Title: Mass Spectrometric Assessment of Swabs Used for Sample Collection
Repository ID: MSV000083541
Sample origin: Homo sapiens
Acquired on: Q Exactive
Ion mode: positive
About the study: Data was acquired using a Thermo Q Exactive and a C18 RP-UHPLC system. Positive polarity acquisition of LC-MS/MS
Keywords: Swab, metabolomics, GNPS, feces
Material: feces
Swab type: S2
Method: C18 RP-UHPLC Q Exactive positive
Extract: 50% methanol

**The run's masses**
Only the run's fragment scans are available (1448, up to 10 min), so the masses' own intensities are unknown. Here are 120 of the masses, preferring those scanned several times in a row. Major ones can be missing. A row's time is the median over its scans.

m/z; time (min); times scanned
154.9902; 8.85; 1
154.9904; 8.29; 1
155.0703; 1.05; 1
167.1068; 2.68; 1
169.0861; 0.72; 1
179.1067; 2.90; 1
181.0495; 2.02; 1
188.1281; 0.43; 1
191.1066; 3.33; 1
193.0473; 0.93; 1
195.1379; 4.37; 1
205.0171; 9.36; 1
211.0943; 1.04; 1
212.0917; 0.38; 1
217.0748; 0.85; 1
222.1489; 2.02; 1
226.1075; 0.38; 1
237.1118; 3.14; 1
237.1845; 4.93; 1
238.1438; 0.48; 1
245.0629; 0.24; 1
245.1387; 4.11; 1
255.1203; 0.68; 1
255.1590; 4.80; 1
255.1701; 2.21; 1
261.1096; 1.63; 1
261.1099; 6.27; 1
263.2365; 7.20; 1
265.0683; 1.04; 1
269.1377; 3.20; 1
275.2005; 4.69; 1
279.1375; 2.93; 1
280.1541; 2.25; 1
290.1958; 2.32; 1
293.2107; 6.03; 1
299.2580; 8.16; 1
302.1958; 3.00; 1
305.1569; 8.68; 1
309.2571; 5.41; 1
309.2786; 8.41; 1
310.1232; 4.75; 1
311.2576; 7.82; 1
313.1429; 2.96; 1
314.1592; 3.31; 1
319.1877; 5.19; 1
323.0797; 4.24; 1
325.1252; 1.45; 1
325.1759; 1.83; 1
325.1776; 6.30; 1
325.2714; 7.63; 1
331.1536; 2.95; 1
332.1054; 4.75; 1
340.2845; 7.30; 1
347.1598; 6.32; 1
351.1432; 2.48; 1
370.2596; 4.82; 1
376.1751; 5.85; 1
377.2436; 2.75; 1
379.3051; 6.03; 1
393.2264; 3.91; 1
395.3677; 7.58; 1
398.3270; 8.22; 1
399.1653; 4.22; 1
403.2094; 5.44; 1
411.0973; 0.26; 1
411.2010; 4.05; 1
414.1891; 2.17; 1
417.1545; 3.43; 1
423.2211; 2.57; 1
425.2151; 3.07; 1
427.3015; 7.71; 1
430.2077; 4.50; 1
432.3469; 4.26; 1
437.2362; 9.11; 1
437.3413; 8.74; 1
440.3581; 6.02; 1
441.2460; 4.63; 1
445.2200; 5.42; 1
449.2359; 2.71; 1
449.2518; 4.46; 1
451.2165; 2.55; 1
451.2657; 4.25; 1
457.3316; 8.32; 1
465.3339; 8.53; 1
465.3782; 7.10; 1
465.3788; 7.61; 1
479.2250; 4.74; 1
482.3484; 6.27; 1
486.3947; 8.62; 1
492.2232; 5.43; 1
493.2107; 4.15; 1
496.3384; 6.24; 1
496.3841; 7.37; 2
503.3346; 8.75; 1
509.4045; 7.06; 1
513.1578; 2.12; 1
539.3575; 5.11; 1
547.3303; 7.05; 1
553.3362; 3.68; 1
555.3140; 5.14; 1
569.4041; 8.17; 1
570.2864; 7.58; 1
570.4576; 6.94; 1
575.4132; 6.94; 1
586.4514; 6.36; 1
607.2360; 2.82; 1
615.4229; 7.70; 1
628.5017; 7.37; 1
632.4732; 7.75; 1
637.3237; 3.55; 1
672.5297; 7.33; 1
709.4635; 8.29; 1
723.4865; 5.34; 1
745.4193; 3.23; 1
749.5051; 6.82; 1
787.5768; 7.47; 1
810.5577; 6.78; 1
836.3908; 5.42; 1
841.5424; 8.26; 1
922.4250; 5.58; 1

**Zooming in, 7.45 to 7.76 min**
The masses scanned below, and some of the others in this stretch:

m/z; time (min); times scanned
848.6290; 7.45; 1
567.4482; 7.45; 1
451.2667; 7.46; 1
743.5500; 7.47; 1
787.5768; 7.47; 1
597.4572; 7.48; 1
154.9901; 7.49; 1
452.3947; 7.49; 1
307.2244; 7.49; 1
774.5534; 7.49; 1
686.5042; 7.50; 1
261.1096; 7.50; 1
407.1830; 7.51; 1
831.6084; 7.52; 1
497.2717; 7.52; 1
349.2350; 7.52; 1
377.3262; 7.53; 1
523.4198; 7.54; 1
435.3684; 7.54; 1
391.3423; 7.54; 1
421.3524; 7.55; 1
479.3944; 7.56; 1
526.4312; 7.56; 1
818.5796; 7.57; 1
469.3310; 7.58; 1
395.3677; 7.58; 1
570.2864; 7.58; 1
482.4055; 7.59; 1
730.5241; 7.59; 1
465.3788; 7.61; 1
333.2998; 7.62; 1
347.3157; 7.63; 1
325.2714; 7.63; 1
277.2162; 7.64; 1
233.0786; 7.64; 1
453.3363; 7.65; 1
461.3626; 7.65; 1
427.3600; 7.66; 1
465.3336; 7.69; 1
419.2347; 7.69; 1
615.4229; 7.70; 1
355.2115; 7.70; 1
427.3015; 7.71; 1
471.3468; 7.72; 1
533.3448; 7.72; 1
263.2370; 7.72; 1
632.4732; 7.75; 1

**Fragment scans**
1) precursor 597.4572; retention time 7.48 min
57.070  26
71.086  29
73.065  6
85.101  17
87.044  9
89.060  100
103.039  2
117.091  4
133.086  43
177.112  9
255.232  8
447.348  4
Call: Likely formula C31H64O10 ([M+H]+, ion C31H65O10+). Confidence 0.98. Class: Organooxygen compounds.
Possible structures for C31H64O10 [M+H]+ (probability):
- CCCCCCCCCCCCCOCCOCCOCCOCCOCCOCCOCCOCCOCCO, p=0.29
- CC(C)CCCCCCCCCCOCCOCCOCCOCCOCCOCCOCCOCCOCCO, p=0.06
- CCCCCCCCCCC(C)COCCOCCOCCOCCOCCOCCOCCOCCOCCO, p=0.03
- other, p=0.62

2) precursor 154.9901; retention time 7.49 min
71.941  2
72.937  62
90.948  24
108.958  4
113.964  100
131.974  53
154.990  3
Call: Likely inorganic or metal-containing ion. Confidence 0.80.

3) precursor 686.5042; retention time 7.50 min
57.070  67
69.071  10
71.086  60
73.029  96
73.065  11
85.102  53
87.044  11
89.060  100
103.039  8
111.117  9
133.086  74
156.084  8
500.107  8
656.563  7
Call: Likely formula C34H68O12 ([M+NH4]+, ion C34H72NO12+). Confidence 0.97. Class: Carboxylic acids and derivatives.
Possible structures for C34H68O12 [M+NH4]+ (probability):
- CCCCCCCCCCCCCOCCOCCOCCOCCOCCOCCOCCOCCOCCOCCC(=O)O, p=0.17
- CCCCCCCCCCCCCOCCOCCOCCOCCOCCOCCOCCOCCOCCOCCOC=O (in silico), p=0.12
- other, p=0.71

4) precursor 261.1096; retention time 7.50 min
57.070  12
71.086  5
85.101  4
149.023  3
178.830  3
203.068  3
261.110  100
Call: Tentative composition C13H18NaO4+. Confidence 0.75.

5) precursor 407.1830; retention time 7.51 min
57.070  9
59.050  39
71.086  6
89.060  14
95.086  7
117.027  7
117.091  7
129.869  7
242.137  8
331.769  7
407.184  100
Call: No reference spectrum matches. No formula scored well. Small ions: 117.091 C6H13O2+, 95.086 C7H11+, 89.060 C4H9O2+, 59.050 C3H7O+, 57.070 C4H9+.

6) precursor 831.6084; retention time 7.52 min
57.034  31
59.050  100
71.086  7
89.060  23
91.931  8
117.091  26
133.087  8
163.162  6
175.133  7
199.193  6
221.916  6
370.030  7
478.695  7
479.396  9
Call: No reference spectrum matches. No formula scored well. Small ions: 133.087 C6H13O3+, 117.091 C6H13O2+, 89.060 C4H9O2+, 59.050 C3H7O+, 57.034 C3H5O+.

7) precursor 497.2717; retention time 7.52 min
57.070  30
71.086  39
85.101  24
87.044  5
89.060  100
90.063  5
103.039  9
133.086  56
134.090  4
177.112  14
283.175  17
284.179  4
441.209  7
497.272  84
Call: Likely formula C24H42O9 ([M+Na]+, ion C24H42NaO9+). Confidence 0.92.

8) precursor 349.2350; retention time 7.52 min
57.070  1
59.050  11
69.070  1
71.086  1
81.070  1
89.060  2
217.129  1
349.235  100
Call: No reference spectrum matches. Tentative formulas, best first: C19H34NaO4+ 0.16. Small ions: 89.060 C4H9O2+, 81.070 C6H9+, 71.086 C5H11+, 59.050 C3H7O+, 57.070 C4H9+.

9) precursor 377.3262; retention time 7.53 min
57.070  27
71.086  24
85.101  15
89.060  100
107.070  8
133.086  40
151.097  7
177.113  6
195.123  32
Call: [M+H]+ of C21H44O5; a weak lead is 2-[2-[2-(2-tridecoxyethoxy)ethoxy]ethoxy]ethanol, CCCCCCCCCCCCCOCCOCCOCCOCCO or something close to it. Confidence 0.58. Class: Organooxygen compounds.

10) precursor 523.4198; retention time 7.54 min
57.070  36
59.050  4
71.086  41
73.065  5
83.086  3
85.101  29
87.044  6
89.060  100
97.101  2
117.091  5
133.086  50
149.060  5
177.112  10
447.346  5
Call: Likely formula C28H58O8 ([M+H]+, ion C28H59O8+). Confidence 0.98. Class: Organooxygen compounds.
Possible structures for C28H58O8 [M+H]+ (probability):
- CCCCCCCCCCCCCCOCCOCCOCCOCCOCCOCCOCCO, p=0.48
- CCCCCCCCCCCC(C)COCCOCCOCCOCCOCCOCCOCCO (in silico), p=0.03
- other, p=0.49

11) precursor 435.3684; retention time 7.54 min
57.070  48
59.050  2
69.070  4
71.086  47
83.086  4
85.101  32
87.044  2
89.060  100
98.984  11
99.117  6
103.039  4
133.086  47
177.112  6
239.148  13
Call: [M+H]+ of C24H50O6; a weak lead is CCCCCCCCCCCCCCOCCOCCOCCOCCOCCO or something close to it. Confidence 0.54. Class: Organooxygen compounds.

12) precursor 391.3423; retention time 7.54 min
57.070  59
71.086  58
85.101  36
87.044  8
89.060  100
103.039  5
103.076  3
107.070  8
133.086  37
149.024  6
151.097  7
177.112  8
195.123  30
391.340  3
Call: [M+H]+ of C22H46O5; a weak lead is 2-[2-[2-(2-tetradecoxyethoxy)ethoxy]ethoxy]ethanol, CCCCCCCCCCCCCCOCCOCCOCCOCCO or something close to it. Confidence 0.65. Class: Organooxygen compounds.

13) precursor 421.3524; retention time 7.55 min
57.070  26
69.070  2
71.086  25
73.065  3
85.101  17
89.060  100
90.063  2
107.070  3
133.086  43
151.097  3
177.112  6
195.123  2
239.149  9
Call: Likely formula C23H48O6 ([M+H]+, ion C23H49O6+). Confidence 0.99. Class: Organooxygen compounds.
Possible structures for C23H48O6 [M+H]+ (probability):
- 2-[2-[2-[2-(2-tridecoxyethoxy)ethoxy]ethoxy]ethoxy]ethanol, CCCCCCCCCCCCCOCCOCCOCCOCCOCCO, p=0.48
- other, p=0.52

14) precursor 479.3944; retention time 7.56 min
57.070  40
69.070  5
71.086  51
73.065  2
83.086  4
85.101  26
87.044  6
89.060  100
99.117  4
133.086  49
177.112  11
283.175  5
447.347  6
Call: [M+H]+ of C26H54O7; a weak lead is 3,6,9,12,15,18-Hexaoxadotriacontan-1-ol, CCCCCCCCCCCCCCOCCOCCOCCOCCOCCOCCO or something close to it. Confidence 0.67. Class: Organooxygen compounds.

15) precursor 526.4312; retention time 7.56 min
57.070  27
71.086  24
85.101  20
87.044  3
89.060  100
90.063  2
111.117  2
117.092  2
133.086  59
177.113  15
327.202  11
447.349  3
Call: [M+NH4]+ of C27H56O8; a weak lead is CCCCCCCCCCCCCOCCOCCOCCOCCOCCOCCOCCO or something close to it. Confidence 0.70. Class: Organooxygen compounds.

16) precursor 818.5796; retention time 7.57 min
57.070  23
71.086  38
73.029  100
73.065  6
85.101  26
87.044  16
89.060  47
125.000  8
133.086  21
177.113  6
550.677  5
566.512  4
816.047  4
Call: Tentative composition C40H84NO15+. Confidence 0.69.
Possible structures for C40H80O15 [M+NH4]+ (probability):
- CCCCCCCCCCCCOCCOCCOCCOCCOCCOCCOCCOCCOCCOCCOCCOCCOCCC(=O)OC, p=0.06
- CCCCCCCCCCCCCOCCOCCOCCOCCOCCOCCOCCOCCOCCOCCOCCOCCOCCC(=O)O, p=0.04
- other, p=0.90

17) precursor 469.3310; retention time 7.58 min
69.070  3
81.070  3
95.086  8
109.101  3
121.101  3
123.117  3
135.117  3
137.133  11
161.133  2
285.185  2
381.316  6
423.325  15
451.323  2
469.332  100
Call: The ion is C30H45O4+. This scan alone may not settle the call. Confidence 0.95.

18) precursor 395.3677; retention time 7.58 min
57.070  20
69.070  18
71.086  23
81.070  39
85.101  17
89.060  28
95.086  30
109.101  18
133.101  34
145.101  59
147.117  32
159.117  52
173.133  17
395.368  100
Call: Likely formula C29H50O2 ([M+H-2H2O]+, ion C29H47+). Confidence 0.86. Class: Steroids and steroid derivatives.

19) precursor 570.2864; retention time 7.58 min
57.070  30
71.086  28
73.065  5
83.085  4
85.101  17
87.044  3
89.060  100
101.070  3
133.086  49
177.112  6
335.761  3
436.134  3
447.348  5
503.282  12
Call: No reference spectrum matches. No formula scored well. Small ions: 133.086 C6H13O3+, 89.060 C4H9O2+, 85.101 C6H13+, 71.086 C5H11+, 57.070 C4H9+.

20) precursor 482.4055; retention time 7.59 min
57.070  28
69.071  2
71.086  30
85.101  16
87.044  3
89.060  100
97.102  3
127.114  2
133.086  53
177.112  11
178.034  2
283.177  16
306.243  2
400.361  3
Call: Likely formula C25H52O7 ([M+NH4]+, ion C25H56NO7+). Confidence 0.98. Class: Organooxygen compounds.

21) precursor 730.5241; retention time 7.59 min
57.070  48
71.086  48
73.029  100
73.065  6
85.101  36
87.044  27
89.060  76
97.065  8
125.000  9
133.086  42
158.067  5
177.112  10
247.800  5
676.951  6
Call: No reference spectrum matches. No formula scored well. Small ions: 133.086 C6H13O3+, 89.060 C4H9O2+, 73.029 C3H5O2+, 71.086 C5H11+, 57.070 C4H9+.

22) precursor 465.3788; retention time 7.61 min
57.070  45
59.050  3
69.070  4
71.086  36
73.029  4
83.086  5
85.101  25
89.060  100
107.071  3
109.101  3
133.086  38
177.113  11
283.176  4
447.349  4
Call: Appears at about the same time as scan 20, and the two masses fit one molecule, C25H52O7, as [M+NH4]+ there and [M+H]+ here. The ion is then C25H53O7+.

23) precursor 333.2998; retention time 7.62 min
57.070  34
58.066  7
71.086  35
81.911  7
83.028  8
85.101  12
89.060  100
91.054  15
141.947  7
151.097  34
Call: [M+H]+ of C19H40O4; a weak lead is 2-[2-(2-tridecoxyethoxy)ethoxy]ethanol, CCCCCCCCCCCCCOCCOCCOCCO or something close to it. Confidence 0.55. Class: Organooxygen compounds.

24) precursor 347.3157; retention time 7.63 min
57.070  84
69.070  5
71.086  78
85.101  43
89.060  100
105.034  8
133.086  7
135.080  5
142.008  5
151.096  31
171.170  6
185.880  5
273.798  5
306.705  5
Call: [M+H]+ of C20H42O4; a weak lead is 2-[2-(2-tetradecoxyethoxy)ethoxy]ethanol, CCCCCCCCCCCCCCOCCOCCOCCO or something close to it. Confidence 0.70. Class: Organooxygen compounds.

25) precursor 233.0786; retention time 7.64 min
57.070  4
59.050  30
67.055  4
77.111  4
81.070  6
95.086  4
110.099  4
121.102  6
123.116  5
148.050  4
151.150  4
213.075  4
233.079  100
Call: Tentative composition C11H14NaO4+. Confidence 0.70.

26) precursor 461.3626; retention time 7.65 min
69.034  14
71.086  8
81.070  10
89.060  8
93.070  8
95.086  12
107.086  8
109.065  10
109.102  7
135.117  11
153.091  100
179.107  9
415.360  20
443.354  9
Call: The ion is C29H49O4+. Confidence 0.99.

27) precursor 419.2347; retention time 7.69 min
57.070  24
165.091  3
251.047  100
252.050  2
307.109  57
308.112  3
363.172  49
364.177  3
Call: [M+H]+ of C24H35O4P; a weak lead is CC(C)(C)c1ccc(OP(=O)(O)Oc2ccccc2C(C)(C)C)c(C(C)(C)C)c1 or something close to it. Confidence 0.51. Class: Organic phosphoric acids and derivatives.
Possible structures for C24H35O4P [M+H]+ (probability):
- CC(C)(C)c1ccc(OP(=O)(O)Oc2ccccc2C(C)(C)C)c(C(C)(C)C)c1, p=0.22
- CC(C)(C)c1ccc(OP(=O)(O)Oc2ccc(C(C)(C)C)cc2C(C)(C)C)cc1 (in silico), p=0.05
- other, p=0.73

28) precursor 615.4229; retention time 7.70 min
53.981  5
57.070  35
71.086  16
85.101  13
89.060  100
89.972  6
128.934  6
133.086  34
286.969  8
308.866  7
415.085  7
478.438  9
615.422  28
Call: Likely formula C35H60O7 ([M+Na]+, ion C35H60NaO7+). This scan alone may not settle the call. Confidence 0.72.

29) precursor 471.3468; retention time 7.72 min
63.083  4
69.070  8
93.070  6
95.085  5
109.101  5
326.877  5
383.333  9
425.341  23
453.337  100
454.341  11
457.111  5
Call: Tentative composition C30H47O4+. This scan alone may not settle the call. Confidence 0.88.

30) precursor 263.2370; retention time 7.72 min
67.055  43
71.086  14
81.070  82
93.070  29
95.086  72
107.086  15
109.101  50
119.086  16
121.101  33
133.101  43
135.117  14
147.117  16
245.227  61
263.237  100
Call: The ion is C18H31O+. Confidence 1.00. Class: Fatty Acyls.

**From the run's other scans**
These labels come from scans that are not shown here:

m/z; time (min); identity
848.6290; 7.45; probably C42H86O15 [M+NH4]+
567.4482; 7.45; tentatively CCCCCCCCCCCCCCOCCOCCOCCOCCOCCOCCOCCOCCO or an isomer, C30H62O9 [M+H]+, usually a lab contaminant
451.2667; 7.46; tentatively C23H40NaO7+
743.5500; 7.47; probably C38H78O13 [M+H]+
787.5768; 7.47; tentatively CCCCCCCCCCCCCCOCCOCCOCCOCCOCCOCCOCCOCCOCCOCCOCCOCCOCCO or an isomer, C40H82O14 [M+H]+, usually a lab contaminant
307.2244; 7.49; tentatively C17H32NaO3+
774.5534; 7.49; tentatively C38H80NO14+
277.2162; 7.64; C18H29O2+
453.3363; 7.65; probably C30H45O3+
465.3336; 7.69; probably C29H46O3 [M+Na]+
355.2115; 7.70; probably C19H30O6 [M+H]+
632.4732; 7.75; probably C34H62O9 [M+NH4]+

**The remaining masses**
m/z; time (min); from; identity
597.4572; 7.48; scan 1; probably C31H64O10 [M+H]+
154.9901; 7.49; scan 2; probably an inorganic or metal-containing ion
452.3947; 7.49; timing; probably [M+NH4]+ of the molecule that gives 435.3684 (tentatively CCCCCCCCCCCCCCOCCOCCOCCOCCOCCO or an isomer), usually a lab contaminant
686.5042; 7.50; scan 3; probably C34H68O12 [M+NH4]+
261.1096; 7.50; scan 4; tentatively C13H18NaO4+
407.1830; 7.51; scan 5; not assigned
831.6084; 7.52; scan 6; not assigned
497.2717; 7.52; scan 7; probably C24H42O9 [M+Na]+
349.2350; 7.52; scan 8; not assigned
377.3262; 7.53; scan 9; tentatively 2-[2-[2-(2-tridecoxyethoxy)ethoxy]ethoxy]ethanol or an isomer, C21H44O5 [M+H]+, usually a lab contaminant
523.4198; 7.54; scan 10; probably C28H58O8 [M+H]+, in a PEG-type series, so probably a contaminant
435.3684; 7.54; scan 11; tentatively CCCCCCCCCCCCCCOCCOCCOCCOCCOCCO or an isomer, C24H50O6 [M+H]+, usually a lab contaminant
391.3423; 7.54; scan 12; tentatively 2-[2-[2-(2-tetradecoxyethoxy)ethoxy]ethoxy]ethanol or an isomer, C22H46O5 [M+H]+, usually a lab contaminant
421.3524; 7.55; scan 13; probably C23H48O6 [M+H]+
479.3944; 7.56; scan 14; tentatively 3,6,9,12,15,18-Hexaoxadotriacontan-1-ol or an isomer, C26H54O7 [M+H]+, usually a lab contaminant
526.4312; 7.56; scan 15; tentatively CCCCCCCCCCCCCOCCOCCOCCOCCOCCOCCOCCO or an isomer, C27H56O8 [M+NH4]+, usually a lab contaminant
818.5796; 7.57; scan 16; tentatively C40H84NO15+
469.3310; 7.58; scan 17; probably C30H45O4+
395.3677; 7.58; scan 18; probably C29H50O2 [M+H-2H2O]+
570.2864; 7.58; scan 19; not assigned
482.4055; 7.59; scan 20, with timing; probably [M+NH4]+ of the molecule that gives 465.3788 (C25H52O7)
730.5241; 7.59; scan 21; not assigned
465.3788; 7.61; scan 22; probably C25H52O7 [M+H]+
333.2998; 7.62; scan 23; tentatively 2-[2-(2-tridecoxyethoxy)ethoxy]ethanol or an isomer, C19H40O4 [M+H]+, usually a lab contaminant
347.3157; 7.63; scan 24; tentatively 2-[2-(2-tetradecoxyethoxy)ethoxy]ethanol or an isomer, C20H42O4 [M+H]+, usually a lab contaminant
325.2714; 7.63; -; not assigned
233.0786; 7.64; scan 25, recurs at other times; tentatively C11H14NaO4+ (perhaps background, or a peak's tail)
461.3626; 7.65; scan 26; C29H49O4+
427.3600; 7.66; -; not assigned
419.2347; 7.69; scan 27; tentatively CC(C)(C)c1ccc(OP(=O)(O)Oc2ccccc2C(C)(C)C)c(C(C)(C)C)c1 or an isomer, C24H35O4P [M+H]+, usually a lab contaminant
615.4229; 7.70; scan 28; probably C35H60O7 [M+Na]+
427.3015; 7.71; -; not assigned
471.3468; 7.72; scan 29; tentatively C30H47O4+
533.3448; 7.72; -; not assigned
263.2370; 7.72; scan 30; C18H31O+

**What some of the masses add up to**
- At 7.54 min, 2 masses probably come from one molecule, tentatively CCCCCCCCCCCCCCOCCOCCOCCOCCOCCO or an isomer (C24H50O6), usually a lab contaminant: 435.3684 [M+H]+ and 452.3947 [M+NH4]+.
- At 7.61 min, 2 masses probably come from one molecule, C25H52O7: 465.3788 [M+H]+ and 482.4055 [M+NH4]+.